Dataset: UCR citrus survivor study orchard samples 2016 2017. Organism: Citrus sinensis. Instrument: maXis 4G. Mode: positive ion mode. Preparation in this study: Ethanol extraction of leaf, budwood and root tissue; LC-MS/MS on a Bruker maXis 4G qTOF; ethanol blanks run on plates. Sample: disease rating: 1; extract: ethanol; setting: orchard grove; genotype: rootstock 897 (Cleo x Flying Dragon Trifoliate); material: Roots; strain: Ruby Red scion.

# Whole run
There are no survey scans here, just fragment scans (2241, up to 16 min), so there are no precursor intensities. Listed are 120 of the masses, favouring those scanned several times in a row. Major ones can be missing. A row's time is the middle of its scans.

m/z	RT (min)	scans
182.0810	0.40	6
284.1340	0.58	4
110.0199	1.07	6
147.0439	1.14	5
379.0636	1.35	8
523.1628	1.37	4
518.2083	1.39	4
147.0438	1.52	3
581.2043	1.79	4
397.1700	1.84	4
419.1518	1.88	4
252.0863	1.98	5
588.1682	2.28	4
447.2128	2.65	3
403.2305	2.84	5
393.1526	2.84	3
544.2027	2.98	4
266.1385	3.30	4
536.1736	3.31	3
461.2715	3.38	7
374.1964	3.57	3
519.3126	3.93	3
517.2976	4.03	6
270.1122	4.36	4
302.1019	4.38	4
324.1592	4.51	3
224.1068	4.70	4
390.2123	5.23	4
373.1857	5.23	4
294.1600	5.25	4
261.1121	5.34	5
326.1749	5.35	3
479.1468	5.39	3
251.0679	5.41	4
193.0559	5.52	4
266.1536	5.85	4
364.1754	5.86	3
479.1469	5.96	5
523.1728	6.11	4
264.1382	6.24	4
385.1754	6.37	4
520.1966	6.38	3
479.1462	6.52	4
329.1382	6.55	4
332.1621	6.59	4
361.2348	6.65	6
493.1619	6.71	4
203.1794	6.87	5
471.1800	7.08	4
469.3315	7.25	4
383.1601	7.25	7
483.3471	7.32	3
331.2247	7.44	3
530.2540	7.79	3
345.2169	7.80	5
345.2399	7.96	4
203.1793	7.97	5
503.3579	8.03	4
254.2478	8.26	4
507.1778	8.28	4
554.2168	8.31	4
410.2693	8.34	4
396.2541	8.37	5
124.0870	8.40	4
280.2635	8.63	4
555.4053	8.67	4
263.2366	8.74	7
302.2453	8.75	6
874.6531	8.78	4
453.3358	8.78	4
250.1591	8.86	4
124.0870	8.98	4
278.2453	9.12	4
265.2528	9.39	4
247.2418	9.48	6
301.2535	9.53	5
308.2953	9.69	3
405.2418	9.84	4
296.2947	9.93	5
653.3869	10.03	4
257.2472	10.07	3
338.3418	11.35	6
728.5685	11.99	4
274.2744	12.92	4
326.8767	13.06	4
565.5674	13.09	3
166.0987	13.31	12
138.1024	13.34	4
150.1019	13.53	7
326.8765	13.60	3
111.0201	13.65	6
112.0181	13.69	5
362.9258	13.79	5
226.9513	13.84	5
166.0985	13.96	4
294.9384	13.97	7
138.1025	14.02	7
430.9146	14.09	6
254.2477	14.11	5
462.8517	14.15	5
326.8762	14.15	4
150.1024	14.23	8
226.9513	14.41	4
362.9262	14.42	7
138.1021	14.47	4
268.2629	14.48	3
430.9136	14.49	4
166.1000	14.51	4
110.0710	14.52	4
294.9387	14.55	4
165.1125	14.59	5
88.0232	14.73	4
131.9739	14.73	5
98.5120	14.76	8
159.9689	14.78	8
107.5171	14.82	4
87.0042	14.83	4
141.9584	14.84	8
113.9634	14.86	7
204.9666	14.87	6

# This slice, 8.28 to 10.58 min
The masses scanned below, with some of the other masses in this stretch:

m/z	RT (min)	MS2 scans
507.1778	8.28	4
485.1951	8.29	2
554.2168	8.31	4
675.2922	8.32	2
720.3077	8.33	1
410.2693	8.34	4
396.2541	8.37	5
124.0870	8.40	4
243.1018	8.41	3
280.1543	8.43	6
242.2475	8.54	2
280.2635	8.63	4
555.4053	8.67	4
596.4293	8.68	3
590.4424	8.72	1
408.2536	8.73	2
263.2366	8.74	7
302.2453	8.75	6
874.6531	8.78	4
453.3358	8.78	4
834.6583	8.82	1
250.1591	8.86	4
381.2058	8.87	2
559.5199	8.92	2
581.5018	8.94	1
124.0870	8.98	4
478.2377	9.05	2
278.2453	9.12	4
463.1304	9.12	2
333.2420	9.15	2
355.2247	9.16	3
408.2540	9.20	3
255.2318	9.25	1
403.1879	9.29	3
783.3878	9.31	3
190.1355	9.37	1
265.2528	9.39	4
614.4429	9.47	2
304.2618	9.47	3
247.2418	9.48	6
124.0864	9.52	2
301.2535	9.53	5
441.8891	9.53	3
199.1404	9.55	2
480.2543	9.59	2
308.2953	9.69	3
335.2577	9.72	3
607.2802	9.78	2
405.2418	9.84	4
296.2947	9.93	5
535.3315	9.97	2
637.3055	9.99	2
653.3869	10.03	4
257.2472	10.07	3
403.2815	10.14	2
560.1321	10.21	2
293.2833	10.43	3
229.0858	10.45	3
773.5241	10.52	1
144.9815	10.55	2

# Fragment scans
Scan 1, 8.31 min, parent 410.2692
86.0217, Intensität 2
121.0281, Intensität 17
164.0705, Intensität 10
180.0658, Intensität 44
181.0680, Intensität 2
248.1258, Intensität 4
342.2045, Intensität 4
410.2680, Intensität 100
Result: Ranked ion formulas (unconfirmed): C26H36NO3+, score 0.76. The first would be C26H35NO3 as [M+H]+. Assuming C26H36NO3+: peaks explained: 180.0658 C9H10NO3+, 164.0705 C9H10NO2+, 121.0281 C7H5O2+.

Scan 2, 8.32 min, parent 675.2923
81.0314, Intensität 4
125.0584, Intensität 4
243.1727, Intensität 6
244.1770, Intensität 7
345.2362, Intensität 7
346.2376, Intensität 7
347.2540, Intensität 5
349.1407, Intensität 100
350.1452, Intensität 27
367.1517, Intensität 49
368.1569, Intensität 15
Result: Tentative composition C40H44NaO8+.
Peak assignments:
  81.0314 C3H6NaO+
  349.1407 C20H22NaO4+
  367.1517 C20H24NaO5+

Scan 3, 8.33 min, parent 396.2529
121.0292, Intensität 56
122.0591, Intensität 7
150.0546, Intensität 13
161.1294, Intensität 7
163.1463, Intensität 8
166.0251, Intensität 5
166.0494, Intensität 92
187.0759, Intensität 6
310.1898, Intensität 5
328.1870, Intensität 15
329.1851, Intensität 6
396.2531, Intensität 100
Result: Likely formula C25H33NO3 ([M+H]+, ion C25H34NO3+). A better scan would help confirm this.
Peak assignments:
  121.0292 C7H5O2+
  122.0591 C7H8NO+
  150.0546 C8H8NO2+
  166.0494 C8H8NO3+
  187.0759 C12H11O2+
  396.2531 precursor

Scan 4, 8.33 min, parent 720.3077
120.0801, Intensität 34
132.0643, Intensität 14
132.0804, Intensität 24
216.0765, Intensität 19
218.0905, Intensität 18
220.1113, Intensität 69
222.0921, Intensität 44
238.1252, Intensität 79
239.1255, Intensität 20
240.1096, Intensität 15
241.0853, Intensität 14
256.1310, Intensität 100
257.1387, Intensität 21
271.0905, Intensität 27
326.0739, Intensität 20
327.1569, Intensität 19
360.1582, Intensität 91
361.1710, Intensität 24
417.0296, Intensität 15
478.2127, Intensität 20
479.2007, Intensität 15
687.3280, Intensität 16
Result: Small ions: 132.0804 C9H10N+, 120.0801 C8H10N+.

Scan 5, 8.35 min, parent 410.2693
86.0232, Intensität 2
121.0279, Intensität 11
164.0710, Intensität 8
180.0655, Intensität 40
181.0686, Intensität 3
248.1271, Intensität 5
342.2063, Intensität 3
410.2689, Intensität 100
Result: Small ions: 121.0279 C7H5O2+, 86.0232 C3H4NO2+. Ranked ion formulas (unconfirmed): C26H36NO3+, score 0.50.

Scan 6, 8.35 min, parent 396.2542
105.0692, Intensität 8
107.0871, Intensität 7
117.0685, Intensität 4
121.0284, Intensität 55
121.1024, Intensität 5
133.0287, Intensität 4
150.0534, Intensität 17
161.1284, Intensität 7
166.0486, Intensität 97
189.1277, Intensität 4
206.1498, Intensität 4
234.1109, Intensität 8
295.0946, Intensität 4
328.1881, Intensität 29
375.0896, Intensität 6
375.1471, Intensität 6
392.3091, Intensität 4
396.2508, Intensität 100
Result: Tentative composition C25H34NO3+. A better scan would help confirm this.

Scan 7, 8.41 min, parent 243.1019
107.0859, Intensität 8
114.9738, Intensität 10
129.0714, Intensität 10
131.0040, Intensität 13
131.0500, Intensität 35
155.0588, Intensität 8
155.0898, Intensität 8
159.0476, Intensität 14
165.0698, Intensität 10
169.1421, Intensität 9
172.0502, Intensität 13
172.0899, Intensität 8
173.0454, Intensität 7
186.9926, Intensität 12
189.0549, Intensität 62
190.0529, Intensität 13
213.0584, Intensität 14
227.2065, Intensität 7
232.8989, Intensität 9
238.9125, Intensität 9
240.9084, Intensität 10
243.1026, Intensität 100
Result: Composition C15H15O3+; not identified further. A better scan would help confirm this.

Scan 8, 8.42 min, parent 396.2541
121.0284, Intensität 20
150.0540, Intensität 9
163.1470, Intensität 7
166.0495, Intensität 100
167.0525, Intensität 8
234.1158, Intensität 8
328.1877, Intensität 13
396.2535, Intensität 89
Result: Likely formula C25H33NO3 ([M+H]+, ion C25H34NO3+). A better scan would help confirm this.
Peak assignments:
  121.0284 C7H5O2+
  150.0540 C8H8NO2+
  163.1470 C12H19+
  166.0495 C8H8NO3+
  396.2535 precursor

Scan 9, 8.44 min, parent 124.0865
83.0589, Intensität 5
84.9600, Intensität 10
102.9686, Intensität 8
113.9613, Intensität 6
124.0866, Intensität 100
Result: Tentative composition C6H10N3+. A better scan would help confirm this.

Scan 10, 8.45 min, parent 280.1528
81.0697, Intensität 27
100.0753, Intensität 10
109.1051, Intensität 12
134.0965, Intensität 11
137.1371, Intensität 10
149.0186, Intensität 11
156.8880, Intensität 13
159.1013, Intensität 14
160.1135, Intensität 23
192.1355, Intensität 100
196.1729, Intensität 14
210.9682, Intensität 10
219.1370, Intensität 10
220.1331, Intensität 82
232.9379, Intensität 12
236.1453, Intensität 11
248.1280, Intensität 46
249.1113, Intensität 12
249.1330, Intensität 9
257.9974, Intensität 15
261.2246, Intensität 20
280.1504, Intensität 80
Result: Neutral losses: CH5N to 249.1113. Small ions: 159.1013 C8H15O3+, 134.0965 C9H12N+, 100.0753 C5H10NO+, 81.0697 C6H9+.

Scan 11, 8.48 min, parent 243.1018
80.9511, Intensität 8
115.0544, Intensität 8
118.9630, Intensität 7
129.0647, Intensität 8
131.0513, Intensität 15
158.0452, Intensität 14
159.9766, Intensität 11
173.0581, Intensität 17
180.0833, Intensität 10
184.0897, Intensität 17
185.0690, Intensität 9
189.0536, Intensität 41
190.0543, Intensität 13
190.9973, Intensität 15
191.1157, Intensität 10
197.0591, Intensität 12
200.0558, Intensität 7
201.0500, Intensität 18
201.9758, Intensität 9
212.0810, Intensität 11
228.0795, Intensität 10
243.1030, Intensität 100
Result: Neutral losses: C2H6O to 197.0591. Small ions: 115.0544 C9H7+.

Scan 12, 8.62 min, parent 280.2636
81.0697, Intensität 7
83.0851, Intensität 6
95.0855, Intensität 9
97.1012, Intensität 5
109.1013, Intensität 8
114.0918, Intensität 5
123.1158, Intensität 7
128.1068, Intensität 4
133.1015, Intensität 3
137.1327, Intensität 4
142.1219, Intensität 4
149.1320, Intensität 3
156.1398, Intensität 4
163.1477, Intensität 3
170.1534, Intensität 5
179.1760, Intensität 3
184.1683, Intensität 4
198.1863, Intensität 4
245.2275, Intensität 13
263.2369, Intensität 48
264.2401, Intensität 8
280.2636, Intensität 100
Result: Tentative composition C18H34NO+.
Peak assignments:
  81.0697 C6H9+
  83.0851 C6H11+
  95.0855 C7H11+
  97.1012 C7H13+
  109.1013 C8H13+
  114.0918 C6H12NO+
  123.1158 C9H15+
  128.1068 C7H14NO+
  133.1015 C10H13+
  137.1327 C10H17+
  142.1219 C8H16NO+
  149.1320 C11H17+
  163.1477 C12H19+
  170.1534 C10H20NO+
  184.1683 C11H22NO+ (loss of C7H12)
  263.2369 C18H31O+ (loss of NH3)
  280.2636 precursor

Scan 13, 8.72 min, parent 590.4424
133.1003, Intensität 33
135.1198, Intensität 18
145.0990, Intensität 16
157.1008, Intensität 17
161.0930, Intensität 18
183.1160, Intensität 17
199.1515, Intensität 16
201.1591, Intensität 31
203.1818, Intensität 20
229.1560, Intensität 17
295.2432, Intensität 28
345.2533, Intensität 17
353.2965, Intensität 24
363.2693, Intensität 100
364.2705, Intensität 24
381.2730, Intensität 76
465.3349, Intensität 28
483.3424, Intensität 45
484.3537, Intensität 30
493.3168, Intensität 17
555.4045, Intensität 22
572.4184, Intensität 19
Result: Neutral losses: H2O + NH3 to 555.4045. Small ions: 157.1008 C12H13+.

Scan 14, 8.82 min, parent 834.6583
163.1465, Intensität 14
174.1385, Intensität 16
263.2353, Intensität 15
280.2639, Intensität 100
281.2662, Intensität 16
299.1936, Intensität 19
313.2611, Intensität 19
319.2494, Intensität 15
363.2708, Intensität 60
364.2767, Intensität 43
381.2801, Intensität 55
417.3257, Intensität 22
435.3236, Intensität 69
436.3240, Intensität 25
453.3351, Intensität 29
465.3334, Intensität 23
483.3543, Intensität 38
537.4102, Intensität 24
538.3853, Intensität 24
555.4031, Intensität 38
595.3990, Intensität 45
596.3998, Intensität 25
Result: Unassigned.

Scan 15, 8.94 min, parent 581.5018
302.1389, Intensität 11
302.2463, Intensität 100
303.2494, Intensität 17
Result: Composition C36H66N2NaO2+; not identified further.

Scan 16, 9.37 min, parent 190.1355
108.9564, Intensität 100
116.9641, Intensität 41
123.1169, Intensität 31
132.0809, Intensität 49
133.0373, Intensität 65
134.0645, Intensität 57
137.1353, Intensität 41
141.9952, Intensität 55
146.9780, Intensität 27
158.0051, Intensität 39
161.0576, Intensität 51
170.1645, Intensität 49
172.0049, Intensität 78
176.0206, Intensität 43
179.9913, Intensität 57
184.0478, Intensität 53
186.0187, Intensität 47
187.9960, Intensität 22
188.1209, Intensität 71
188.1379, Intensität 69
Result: Small ions: 132.0809 C9H10N+, 123.1169 C9H15+.

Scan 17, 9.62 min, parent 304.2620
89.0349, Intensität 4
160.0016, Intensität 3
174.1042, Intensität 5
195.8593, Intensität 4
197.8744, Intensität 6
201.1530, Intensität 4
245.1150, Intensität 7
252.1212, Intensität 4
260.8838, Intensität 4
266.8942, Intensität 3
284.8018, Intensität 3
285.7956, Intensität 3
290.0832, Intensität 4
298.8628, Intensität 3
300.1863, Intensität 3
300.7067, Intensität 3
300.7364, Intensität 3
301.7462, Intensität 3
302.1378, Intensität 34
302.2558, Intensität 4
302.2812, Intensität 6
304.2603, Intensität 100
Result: Tentative composition C18H35NNaO+. This ion alone may not settle the call.

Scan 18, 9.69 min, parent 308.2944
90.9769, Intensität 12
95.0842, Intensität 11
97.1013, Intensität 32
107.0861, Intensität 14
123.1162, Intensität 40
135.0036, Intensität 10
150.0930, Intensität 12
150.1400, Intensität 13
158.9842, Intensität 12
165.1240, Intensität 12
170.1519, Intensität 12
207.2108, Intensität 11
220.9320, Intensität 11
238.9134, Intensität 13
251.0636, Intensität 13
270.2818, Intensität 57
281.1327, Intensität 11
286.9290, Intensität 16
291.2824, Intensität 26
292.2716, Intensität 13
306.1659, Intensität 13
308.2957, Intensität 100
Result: Tentative composition C20H38NO+.

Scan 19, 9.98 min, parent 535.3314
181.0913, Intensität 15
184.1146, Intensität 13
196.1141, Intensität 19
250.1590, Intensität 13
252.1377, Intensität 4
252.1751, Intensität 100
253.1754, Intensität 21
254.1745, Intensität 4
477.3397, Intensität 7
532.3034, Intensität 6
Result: Tentative composition C36H43N2O2+. This ion alone may not settle the call.
Peak assignments:
  250.1590 C18H20N+
  252.1377 C17H18NO+
  252.1751 C18H22N+

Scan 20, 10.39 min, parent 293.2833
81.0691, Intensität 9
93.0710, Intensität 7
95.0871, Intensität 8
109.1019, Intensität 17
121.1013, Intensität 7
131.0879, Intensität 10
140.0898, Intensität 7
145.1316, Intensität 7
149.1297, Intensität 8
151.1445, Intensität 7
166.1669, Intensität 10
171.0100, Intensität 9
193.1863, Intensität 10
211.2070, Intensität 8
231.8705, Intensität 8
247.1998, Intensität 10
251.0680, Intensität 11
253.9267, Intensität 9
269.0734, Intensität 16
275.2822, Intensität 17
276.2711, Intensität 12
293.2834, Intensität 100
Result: Composition C20H37O+; not identified further. A better scan would help confirm this.

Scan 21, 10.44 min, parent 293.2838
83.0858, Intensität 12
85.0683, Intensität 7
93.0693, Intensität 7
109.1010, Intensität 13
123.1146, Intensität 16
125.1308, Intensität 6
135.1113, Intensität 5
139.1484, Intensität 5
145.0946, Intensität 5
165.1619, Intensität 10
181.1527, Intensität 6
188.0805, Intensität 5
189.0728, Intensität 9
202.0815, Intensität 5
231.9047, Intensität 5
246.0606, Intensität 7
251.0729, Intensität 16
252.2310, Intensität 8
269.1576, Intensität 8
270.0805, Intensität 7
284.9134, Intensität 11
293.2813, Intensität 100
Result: Small ions: 109.1010 C8H13+, 93.0693 C7H9+, 83.0858 C6H11+.

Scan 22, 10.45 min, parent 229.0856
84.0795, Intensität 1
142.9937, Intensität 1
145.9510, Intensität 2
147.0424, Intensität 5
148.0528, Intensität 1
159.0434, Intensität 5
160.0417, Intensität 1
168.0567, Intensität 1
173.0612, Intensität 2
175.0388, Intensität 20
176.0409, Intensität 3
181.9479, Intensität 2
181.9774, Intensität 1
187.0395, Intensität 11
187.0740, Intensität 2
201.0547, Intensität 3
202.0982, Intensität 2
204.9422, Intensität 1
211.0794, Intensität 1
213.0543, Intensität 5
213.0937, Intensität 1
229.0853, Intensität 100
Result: Likely formula C14H12O3 ([M+H]+, ion C14H13O3+). A better scan would help confirm this.
Chance of each structure for C14H12O3 [M+H]+:
  Seselin, CC1(C)C=Cc2c(ccc3ccc(=O)oc23)O1 0.17
  Xanthyletin, CC1(C)C=Cc2cc3ccc(=O)oc3cc2O1 0.10
  none of these 0.73
Peak assignments:
  159.0434 C10H7O2+ (loss of C4H6O)
  175.0388 C10H7O3+ (loss of C4H6)
  187.0395 C11H7O3+ (loss of C3H6)
  201.0547 C12H9O3+ (loss of C2H4)
  213.0543 C13H9O3+ (loss of CH4)
  229.0853 precursor

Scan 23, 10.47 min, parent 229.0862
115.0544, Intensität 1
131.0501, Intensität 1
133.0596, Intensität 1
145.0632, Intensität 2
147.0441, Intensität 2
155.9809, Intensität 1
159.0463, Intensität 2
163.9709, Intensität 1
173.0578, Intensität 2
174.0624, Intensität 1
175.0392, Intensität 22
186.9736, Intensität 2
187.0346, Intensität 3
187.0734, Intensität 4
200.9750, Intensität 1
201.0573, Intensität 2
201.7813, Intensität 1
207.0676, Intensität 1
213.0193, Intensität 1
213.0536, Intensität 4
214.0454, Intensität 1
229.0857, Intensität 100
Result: Likely formula C14H12O3 ([M+H]+, ion C14H13O3+). A better scan would help confirm this.
Chance of each structure for C14H12O3 [M+H]+:
  Seselin, CC1(C)C=Cc2c(ccc3ccc(=O)oc23)O1 0.16
  Xanthyletin, CC1(C)C=Cc2cc3ccc(=O)oc3cc2O1 0.09
  none of these 0.75
Peak assignments:
  115.0544 C9H7+
  147.0441 C9H7O2+ (loss of C5H6O)
  175.0392 C10H7O3+ (loss of C4H6)
  213.0536 C13H9O3+ (loss of CH4)
  229.0857 precursor

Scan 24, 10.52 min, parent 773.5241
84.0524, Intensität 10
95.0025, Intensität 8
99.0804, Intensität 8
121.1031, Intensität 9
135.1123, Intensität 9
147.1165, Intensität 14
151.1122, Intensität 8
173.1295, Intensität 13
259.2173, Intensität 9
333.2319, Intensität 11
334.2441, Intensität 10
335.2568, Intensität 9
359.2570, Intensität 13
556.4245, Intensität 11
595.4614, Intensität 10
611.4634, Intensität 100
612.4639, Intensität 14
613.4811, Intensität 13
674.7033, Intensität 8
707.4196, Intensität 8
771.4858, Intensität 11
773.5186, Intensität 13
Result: Small ions: 147.1165 C11H15+, 135.1123 C5H15N2O2+, 99.0804 C6H11O+.

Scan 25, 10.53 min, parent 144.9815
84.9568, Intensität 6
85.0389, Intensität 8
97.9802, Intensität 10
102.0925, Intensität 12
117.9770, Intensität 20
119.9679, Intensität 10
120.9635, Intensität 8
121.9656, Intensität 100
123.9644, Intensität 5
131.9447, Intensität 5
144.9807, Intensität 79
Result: Reads as inorganic or metal-containing ion. A better scan would help confirm this.

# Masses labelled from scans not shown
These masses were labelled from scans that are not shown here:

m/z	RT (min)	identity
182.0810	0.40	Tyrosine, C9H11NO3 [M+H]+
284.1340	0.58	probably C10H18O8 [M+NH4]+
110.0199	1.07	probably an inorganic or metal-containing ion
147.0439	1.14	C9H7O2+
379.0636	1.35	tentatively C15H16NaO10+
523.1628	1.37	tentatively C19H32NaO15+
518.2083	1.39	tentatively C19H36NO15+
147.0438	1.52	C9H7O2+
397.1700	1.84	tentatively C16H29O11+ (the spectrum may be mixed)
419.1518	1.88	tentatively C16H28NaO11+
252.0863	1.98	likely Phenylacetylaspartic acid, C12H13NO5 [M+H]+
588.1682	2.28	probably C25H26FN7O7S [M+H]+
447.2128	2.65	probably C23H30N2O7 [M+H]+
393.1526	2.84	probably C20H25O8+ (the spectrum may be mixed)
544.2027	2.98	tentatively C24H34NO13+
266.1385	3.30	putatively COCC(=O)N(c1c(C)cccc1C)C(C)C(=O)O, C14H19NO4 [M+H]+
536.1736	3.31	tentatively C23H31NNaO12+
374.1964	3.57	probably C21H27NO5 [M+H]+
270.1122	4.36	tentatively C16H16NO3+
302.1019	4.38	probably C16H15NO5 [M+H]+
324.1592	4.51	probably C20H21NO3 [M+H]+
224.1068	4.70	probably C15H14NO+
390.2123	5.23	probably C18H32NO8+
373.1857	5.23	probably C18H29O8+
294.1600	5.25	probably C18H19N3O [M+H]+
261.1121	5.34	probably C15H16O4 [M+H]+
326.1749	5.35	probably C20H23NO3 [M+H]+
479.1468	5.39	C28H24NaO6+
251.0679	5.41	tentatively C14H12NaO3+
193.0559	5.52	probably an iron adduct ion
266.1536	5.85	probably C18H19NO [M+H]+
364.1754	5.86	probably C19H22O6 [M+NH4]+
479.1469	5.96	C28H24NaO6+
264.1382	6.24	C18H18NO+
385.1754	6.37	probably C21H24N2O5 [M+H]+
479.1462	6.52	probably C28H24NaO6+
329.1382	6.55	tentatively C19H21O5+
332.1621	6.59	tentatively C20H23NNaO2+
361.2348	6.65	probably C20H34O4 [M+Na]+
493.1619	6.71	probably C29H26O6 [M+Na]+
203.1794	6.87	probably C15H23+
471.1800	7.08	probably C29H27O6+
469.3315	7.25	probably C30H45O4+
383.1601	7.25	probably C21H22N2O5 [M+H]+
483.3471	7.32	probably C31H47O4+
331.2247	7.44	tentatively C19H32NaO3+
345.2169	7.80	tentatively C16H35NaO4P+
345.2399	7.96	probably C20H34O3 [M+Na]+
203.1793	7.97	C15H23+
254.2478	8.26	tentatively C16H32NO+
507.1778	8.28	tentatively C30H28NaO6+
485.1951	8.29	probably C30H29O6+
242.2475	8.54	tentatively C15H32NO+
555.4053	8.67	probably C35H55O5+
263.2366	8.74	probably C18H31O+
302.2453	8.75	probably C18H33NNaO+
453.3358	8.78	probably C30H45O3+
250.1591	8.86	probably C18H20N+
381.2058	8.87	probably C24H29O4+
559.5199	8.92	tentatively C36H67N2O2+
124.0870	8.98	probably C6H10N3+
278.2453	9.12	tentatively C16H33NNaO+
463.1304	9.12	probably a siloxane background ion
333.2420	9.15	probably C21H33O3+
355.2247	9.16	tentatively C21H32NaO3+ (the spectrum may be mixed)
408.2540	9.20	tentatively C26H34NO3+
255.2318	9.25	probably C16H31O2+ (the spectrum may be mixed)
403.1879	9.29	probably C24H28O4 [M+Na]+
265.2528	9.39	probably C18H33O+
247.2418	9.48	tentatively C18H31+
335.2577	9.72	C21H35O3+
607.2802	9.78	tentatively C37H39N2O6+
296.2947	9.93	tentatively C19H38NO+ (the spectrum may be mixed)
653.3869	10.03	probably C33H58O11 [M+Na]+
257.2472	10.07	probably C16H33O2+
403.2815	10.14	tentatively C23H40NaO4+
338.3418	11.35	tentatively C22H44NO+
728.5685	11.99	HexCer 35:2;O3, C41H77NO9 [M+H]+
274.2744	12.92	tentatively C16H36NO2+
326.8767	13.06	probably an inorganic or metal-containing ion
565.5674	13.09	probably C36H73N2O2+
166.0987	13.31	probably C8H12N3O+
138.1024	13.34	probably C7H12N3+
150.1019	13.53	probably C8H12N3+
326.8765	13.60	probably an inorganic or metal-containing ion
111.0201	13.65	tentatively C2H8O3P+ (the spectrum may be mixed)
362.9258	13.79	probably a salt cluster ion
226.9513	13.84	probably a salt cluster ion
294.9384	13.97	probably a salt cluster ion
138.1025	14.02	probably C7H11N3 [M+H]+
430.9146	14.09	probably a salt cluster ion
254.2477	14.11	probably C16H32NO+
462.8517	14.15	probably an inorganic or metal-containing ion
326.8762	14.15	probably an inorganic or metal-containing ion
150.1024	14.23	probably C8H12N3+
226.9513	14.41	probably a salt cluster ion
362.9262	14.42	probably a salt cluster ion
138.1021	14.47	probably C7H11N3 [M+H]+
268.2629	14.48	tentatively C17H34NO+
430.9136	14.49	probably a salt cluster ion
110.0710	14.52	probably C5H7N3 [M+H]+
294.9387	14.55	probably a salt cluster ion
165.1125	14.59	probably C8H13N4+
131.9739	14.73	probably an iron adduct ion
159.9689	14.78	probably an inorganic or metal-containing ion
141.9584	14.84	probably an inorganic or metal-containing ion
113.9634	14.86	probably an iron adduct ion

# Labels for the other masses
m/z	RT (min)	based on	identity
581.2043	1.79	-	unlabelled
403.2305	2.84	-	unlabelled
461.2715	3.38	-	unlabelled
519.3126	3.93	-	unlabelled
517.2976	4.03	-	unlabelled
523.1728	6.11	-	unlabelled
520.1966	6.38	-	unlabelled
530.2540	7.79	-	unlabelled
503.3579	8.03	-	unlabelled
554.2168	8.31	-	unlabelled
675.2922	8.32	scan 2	tentatively C40H44NaO8+
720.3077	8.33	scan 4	unlabelled
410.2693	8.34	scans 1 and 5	unlabelled
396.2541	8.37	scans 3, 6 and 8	probably C25H33NO3 [M+H]+
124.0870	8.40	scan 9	tentatively C6H10N3+
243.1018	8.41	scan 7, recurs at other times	probably C15H15O3+ (perhaps background, or a peak's tail)
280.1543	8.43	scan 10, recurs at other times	unlabelled (perhaps background, or a peak's tail)
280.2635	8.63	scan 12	tentatively C18H34NO+
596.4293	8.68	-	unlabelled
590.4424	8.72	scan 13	unlabelled
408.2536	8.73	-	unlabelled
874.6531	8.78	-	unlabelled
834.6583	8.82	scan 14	unlabelled
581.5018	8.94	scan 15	probably C36H66N2NaO2+
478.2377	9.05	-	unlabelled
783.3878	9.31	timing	probably [2M+Na]+ of the molecule that gives 403.1879 (C24H28O4)
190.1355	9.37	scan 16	unlabelled
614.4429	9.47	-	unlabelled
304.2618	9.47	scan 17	tentatively C18H35NNaO+
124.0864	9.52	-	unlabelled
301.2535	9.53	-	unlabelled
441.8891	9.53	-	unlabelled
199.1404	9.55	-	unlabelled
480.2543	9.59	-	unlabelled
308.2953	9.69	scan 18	tentatively C20H38NO+
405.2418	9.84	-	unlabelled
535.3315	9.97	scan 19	tentatively C36H43N2O2+
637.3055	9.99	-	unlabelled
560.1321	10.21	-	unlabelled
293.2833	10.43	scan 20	probably C20H37O+
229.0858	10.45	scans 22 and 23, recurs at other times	probably C14H12O3 [M+H]+ (perhaps background, or a peak's tail)
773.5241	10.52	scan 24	unlabelled
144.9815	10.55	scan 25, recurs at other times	probably an inorganic or metal-containing ion (perhaps background, or a peak's tail)
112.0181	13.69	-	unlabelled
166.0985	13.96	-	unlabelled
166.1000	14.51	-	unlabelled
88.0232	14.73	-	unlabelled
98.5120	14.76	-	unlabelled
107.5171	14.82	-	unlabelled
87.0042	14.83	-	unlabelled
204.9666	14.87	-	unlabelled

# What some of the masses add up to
- At 9.29 min, 2 masses probably come from one molecule, C24H28O4: 403.1879 [M+Na]+ and 783.3878 [2M+Na]+.